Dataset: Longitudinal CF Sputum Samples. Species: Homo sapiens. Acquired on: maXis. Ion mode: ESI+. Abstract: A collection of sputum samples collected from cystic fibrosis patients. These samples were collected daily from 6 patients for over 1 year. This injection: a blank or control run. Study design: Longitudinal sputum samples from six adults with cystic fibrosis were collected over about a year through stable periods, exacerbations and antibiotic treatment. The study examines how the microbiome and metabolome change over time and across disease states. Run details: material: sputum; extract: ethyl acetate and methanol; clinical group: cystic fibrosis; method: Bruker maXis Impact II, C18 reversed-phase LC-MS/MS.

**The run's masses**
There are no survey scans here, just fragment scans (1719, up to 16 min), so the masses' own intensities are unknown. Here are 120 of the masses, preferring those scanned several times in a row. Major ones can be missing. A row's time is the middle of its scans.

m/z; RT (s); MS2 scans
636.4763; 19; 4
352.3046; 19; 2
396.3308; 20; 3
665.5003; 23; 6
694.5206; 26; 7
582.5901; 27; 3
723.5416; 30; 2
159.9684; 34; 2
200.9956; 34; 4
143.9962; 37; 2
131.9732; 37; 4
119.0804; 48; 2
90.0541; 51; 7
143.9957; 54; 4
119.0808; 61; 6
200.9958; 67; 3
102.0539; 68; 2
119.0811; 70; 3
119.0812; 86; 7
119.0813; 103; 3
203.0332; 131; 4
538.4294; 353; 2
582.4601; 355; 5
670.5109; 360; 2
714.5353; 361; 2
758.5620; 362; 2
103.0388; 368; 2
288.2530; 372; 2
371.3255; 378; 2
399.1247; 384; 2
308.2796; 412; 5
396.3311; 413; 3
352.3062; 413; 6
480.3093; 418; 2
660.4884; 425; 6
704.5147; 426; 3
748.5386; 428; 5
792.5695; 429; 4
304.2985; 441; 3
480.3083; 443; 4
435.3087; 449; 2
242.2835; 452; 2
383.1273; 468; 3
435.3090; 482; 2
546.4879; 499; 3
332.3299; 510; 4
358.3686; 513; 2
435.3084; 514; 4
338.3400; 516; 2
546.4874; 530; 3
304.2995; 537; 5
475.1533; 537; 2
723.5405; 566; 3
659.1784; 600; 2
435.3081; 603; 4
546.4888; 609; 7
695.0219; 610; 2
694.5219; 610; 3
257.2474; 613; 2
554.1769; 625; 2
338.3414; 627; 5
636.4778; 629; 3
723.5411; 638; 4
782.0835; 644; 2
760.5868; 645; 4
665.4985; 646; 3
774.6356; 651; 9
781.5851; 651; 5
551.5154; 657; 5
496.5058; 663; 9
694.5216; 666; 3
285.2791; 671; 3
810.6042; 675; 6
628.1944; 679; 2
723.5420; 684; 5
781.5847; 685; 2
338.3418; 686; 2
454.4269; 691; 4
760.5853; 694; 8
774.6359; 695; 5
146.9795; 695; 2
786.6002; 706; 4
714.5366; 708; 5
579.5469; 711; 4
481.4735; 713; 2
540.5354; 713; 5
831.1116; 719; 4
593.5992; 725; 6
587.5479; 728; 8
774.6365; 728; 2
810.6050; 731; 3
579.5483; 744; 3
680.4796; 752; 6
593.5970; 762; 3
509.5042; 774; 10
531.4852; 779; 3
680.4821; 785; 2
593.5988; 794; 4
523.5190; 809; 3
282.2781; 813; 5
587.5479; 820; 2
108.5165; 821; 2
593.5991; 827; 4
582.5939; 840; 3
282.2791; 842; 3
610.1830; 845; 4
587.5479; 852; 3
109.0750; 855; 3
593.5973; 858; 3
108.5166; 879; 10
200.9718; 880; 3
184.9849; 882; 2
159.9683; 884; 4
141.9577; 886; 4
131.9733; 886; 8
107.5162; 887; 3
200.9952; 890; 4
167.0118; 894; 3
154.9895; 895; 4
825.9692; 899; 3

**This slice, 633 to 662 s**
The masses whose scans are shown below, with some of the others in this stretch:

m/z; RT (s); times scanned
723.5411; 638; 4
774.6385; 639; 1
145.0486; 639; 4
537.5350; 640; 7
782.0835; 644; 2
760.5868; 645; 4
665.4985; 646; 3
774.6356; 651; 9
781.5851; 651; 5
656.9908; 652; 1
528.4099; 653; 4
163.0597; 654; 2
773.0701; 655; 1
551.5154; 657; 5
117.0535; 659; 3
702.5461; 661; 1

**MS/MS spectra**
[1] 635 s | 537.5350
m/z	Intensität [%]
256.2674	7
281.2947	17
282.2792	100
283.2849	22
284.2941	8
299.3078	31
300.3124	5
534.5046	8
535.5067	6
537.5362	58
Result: Ion C34H69N2O2+, likely [M+H]+ of C34H68N2O2; structure open. Class: Fatty Acyls.
Structure candidates for C34H68N2O2 [M+H]+, most likely first:
  N-[2-(hexadecanoylamino)ethyl]hexadecanamide, CCCCCCCCCCCCCCCC(=O)NCCNC(=O)CCCCCCCCCCCCCCC, p=38%
  other, p=62%
Peak formulas, by exact mass:
  537.5362 precursor
  284.2941 C18H38NO+
  282.2792 C18H36NO+
  281.2947 C18H37N2+

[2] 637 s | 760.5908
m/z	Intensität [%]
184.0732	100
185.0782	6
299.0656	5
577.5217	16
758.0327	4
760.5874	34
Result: Tentatively the lipid PC 34:1 (C42H82NO8P, [M+H]+). This scan alone may not settle the call.
Peak formulas, by exact mass:
  760.5874 precursor
  577.5217 C37H69O4+ loss of C5H14NO4P
  299.0656 C13H16O6P+
  184.0732 C5H15NO4P+

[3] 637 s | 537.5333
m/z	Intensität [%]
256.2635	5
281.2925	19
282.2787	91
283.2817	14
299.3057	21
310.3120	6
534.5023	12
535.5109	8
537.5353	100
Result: Ion C34H69N2O2+, likely [M+H]+ of C34H68N2O2; structure open. Class: Fatty Acyls.
Structure candidates for C34H68N2O2 [M+H]+, most likely first:
  N-[2-(hexadecanoylamino)ethyl]hexadecanamide, CCCCCCCCCCCCCCCC(=O)NCCNC(=O)CCCCCCCCCCCCCCC, p=38%
  other, p=62%
Peak formulas, by exact mass:
  537.5353 precursor
  310.3120 C20H40NO+
  299.3057 C18H39N2O+
  282.2787 C18H36NO+
  281.2925 C18H37N2+
  256.2635 C16H34NO+

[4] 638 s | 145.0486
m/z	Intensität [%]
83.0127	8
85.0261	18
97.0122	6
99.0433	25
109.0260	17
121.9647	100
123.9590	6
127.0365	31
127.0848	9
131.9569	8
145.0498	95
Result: Mass differences fit CH2O2 to 99.0433. Low-mass fragments fit 83.0127 C4H3O2+.

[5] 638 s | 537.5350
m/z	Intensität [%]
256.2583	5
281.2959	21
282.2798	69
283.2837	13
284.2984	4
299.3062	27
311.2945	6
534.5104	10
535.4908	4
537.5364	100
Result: Ion C34H69N2O2+, likely [M+H]+ of C34H68N2O2; structure open.
Structure candidates for C34H68N2O2 [M+H]+, most likely first:
  N-[2-(hexadecanoylamino)ethyl]hexadecanamide, CCCCCCCCCCCCCCCC(=O)NCCNC(=O)CCCCCCCCCCCCCCC, p=38%
  other, p=62%
Peak formulas, by exact mass:
  537.5364 precursor
  311.2945 C20H39O2+
  299.3062 C18H39N2O+
  282.2798 C18H36NO+
  281.2959 C18H37N2+

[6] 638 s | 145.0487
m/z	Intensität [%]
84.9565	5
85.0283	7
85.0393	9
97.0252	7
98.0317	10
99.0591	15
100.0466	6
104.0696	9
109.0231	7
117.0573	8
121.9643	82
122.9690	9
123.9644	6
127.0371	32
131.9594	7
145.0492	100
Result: Mass differences fit H2O to 127.0371. Low-mass fragments fit 85.0393 C3H5N2O+, 85.0283 C4H5O2+.

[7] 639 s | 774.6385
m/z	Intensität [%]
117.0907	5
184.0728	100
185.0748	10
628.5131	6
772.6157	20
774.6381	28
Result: Level 3: PC O-36:1 | C44H88NO7P | [M+H]+.
Peak formulas, by exact mass:
  774.6381 precursor
  184.0728 C5H15NO4P+
  117.0907 C6H13O2+

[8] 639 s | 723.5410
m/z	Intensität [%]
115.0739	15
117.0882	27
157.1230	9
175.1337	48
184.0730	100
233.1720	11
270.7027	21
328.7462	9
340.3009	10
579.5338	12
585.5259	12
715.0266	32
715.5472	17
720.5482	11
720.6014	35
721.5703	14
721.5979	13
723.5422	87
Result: Tentatively the lipid SM 36:4;O3 (C41H77N2O7P, [M+H-H2O]+).

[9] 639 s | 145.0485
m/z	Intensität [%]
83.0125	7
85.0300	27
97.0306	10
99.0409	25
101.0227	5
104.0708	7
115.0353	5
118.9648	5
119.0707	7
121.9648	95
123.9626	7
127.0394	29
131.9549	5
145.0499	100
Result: Low-mass fragments fit 83.0125 C4H3O2+.

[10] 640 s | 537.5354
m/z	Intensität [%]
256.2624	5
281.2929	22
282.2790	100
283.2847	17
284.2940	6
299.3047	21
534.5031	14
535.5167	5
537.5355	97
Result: Tentatively N-[2-(hexadecanoylamino)ethyl]hexadecanamide, CCCCCCCCCCCCCCCC(=O)NCCNC(=O)CCCCCCCCCCCCCCC or a related isomer (C34H68N2O2, [M+H]+). Class: Fatty Acyls.
Structure candidates for C34H68N2O2 [M+H]+, most likely first:
  N-[2-(hexadecanoylamino)ethyl]hexadecanamide, CCCCCCCCCCCCCCCC(=O)NCCNC(=O)CCCCCCCCCCCCCCC, p=40%
  other, p=60%
Peak formulas, by exact mass:
  537.5355 precursor
  299.3047 C18H39N2O+
  284.2940 C18H38NO+
  282.2790 C18H36NO+
  281.2929 C18H37N2+
  256.2624 C16H34NO+

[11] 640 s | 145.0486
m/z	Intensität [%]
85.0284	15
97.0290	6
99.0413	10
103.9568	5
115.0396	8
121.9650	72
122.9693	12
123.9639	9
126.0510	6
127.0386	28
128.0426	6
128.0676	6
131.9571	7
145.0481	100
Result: Mass differences fit H2O to 127.0386, C2H4O2 to 85.0284. Low-mass fragments fit 85.0284 C4H5O2+.

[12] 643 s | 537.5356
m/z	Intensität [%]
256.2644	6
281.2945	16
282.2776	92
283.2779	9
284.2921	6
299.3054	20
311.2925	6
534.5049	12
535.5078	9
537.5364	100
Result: Ion formula probably C34H69N2O2+. Class: Fatty Acyls.
Structure candidates for C34H68N2O2 [M+H]+, most likely first:
  N-[2-(hexadecanoylamino)ethyl]hexadecanamide, CCCCCCCCCCCCCCCC(=O)NCCNC(=O)CCCCCCCCCCCCCCC, p=38%
  2-hexyl-N-[2-(2-hexyldecanoylamino)ethyl]decanamide, CCCCCCCCC(CCCCCC)C(=O)NCCNC(=O)C(CCCCCC)CCCCCCCC, p=3%
  other, p=59%
Peak formulas, by exact mass:
  537.5364 precursor
  311.2925 C20H39O2+
  299.3054 C18H39N2O+
  284.2921 C18H38NO+
  282.2776 C18H36NO+
  281.2945 C18H37N2+
  256.2644 C16H34NO+

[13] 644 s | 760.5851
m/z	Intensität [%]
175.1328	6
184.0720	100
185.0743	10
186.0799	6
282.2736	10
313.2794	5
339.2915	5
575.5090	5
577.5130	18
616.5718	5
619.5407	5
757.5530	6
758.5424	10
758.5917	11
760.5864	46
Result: Level 3: PC 34:1 | C42H82NO8P | [M+H]+.
Peak formulas, by exact mass:
  760.5864 precursor
  619.5407 C36H76O5P+ loss of C6H7NO3
  184.0720 C5H15NO4P+
  175.1328 C9H19O3+

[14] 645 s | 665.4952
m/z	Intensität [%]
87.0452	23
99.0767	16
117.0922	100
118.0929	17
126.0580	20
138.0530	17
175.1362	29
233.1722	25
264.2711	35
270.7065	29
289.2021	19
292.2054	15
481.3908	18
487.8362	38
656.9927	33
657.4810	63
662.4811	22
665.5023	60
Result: Low-mass fragments fit 117.0922 C6H13O2+, 87.0452 C4H7O2+.

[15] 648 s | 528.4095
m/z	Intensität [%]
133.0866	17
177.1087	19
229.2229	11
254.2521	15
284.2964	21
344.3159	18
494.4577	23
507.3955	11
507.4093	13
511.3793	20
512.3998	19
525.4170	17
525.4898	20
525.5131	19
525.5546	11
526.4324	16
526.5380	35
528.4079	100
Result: Mass differences fit NH3 to 511.3793.

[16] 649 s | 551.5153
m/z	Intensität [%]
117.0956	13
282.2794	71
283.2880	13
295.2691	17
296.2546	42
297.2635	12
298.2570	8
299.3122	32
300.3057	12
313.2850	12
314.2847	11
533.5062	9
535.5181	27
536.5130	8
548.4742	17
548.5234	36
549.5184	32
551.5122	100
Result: Mass differences fit H2O to 533.5062.

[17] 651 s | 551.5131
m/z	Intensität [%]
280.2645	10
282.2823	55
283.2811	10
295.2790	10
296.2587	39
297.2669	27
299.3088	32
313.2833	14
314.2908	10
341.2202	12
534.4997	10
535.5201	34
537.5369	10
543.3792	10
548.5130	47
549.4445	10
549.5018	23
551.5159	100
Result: Not annotated.

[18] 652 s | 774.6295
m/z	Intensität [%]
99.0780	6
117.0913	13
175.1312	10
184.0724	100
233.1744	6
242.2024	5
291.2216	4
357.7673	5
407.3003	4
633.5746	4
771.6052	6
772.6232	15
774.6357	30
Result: Likely the lipid PC O-36:1 (C44H88NO7P, [M+H]+). This scan alone may not settle the call.
Peak formulas, by exact mass:
  774.6357 precursor
  233.1744 C12H25O4+
  184.0724 C5H15NO4P+
  175.1312 C9H19O3+
  117.0913 C6H13O2+

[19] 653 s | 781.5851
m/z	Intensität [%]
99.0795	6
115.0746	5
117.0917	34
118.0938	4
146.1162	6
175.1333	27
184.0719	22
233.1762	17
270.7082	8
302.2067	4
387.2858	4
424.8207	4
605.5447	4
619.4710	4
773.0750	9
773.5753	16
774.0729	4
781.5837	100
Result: Low-mass fragments fit 117.0917 C6H13O2+.

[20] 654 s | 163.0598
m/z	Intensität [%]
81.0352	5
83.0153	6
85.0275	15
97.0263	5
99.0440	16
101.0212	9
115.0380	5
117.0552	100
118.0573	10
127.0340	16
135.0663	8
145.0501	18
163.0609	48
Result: Candidate ion formulas, none certain: C6H11O5+ 0.86. Top candidate: [M+H]+ of C6H10O5. Under C6H11O5+: fragments: 145.0501 C6H9O4+, 135.0663 C5H11O4+, 117.0552 C5H9O3+, 115.0380 C5H7O3+, 99.0440 C5H7O2+, 85.0275 C4H5O2+. Mass differences fit H2O to 145.0501, CH2O2 to 117.0552, CH2O2 + H2O to 99.0440.

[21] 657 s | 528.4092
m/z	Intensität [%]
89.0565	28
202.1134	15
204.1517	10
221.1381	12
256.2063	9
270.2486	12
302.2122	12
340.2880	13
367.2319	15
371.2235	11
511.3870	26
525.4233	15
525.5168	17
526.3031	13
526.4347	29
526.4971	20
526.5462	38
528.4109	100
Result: Ion formula probably C26H58NO9+. This spectrum alone may not be enough to confirm it. Much of the strong signal is not assigned to this ion.

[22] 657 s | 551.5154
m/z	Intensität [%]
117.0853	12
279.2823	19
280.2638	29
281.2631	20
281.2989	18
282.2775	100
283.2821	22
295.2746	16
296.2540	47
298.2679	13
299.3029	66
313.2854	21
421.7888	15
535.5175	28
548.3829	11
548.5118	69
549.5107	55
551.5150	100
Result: Not annotated.

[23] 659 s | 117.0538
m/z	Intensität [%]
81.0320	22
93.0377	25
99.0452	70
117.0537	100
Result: Ion C5H9O3+, likely [M+H]+ of C5H8O3; structure open.
Peak formulas, by exact mass:
  117.0537 precursor
  99.0452 C5H7O2+ loss of H2O
  81.0320 C5H5O+ loss of 2 H2O

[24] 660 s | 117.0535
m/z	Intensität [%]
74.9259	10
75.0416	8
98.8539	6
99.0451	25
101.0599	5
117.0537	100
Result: Ion formula probably C5H9O3+. This scan alone may not settle the call.

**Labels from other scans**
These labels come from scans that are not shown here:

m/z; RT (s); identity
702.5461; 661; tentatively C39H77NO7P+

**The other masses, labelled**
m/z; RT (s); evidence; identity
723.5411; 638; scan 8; tentatively SM 36:4;O3, C41H77N2O7P [M+H-H2O]+
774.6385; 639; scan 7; PC O-36:1, C44H88NO7P [M+H]+
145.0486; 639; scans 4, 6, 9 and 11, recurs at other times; unlabelled (perhaps background, or a peak's tail)
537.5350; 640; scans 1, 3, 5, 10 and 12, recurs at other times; tentatively N-[2-(hexadecanoylamino)ethyl]hexadecanamide or an isomer, C34H68N2O2 [M+H]+, usually a lab contaminant (perhaps background, or a peak's tail)
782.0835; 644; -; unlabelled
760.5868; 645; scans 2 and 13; PC 34:1, C42H82NO8P [M+H]+
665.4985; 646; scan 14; unlabelled
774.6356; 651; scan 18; likely PC O-36:1, C44H88NO7P [M+H]+
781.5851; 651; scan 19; unlabelled
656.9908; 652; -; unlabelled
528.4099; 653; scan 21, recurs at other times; tentatively C26H58NO9+ (the spectrum may be mixed) (perhaps background, or a peak's tail)
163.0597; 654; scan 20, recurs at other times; unlabelled (perhaps background, or a peak's tail)
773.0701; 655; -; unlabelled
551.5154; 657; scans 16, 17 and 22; unlabelled
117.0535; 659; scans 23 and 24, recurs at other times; probably C5H8O3 [M+H]+ (perhaps background, or a peak's tail)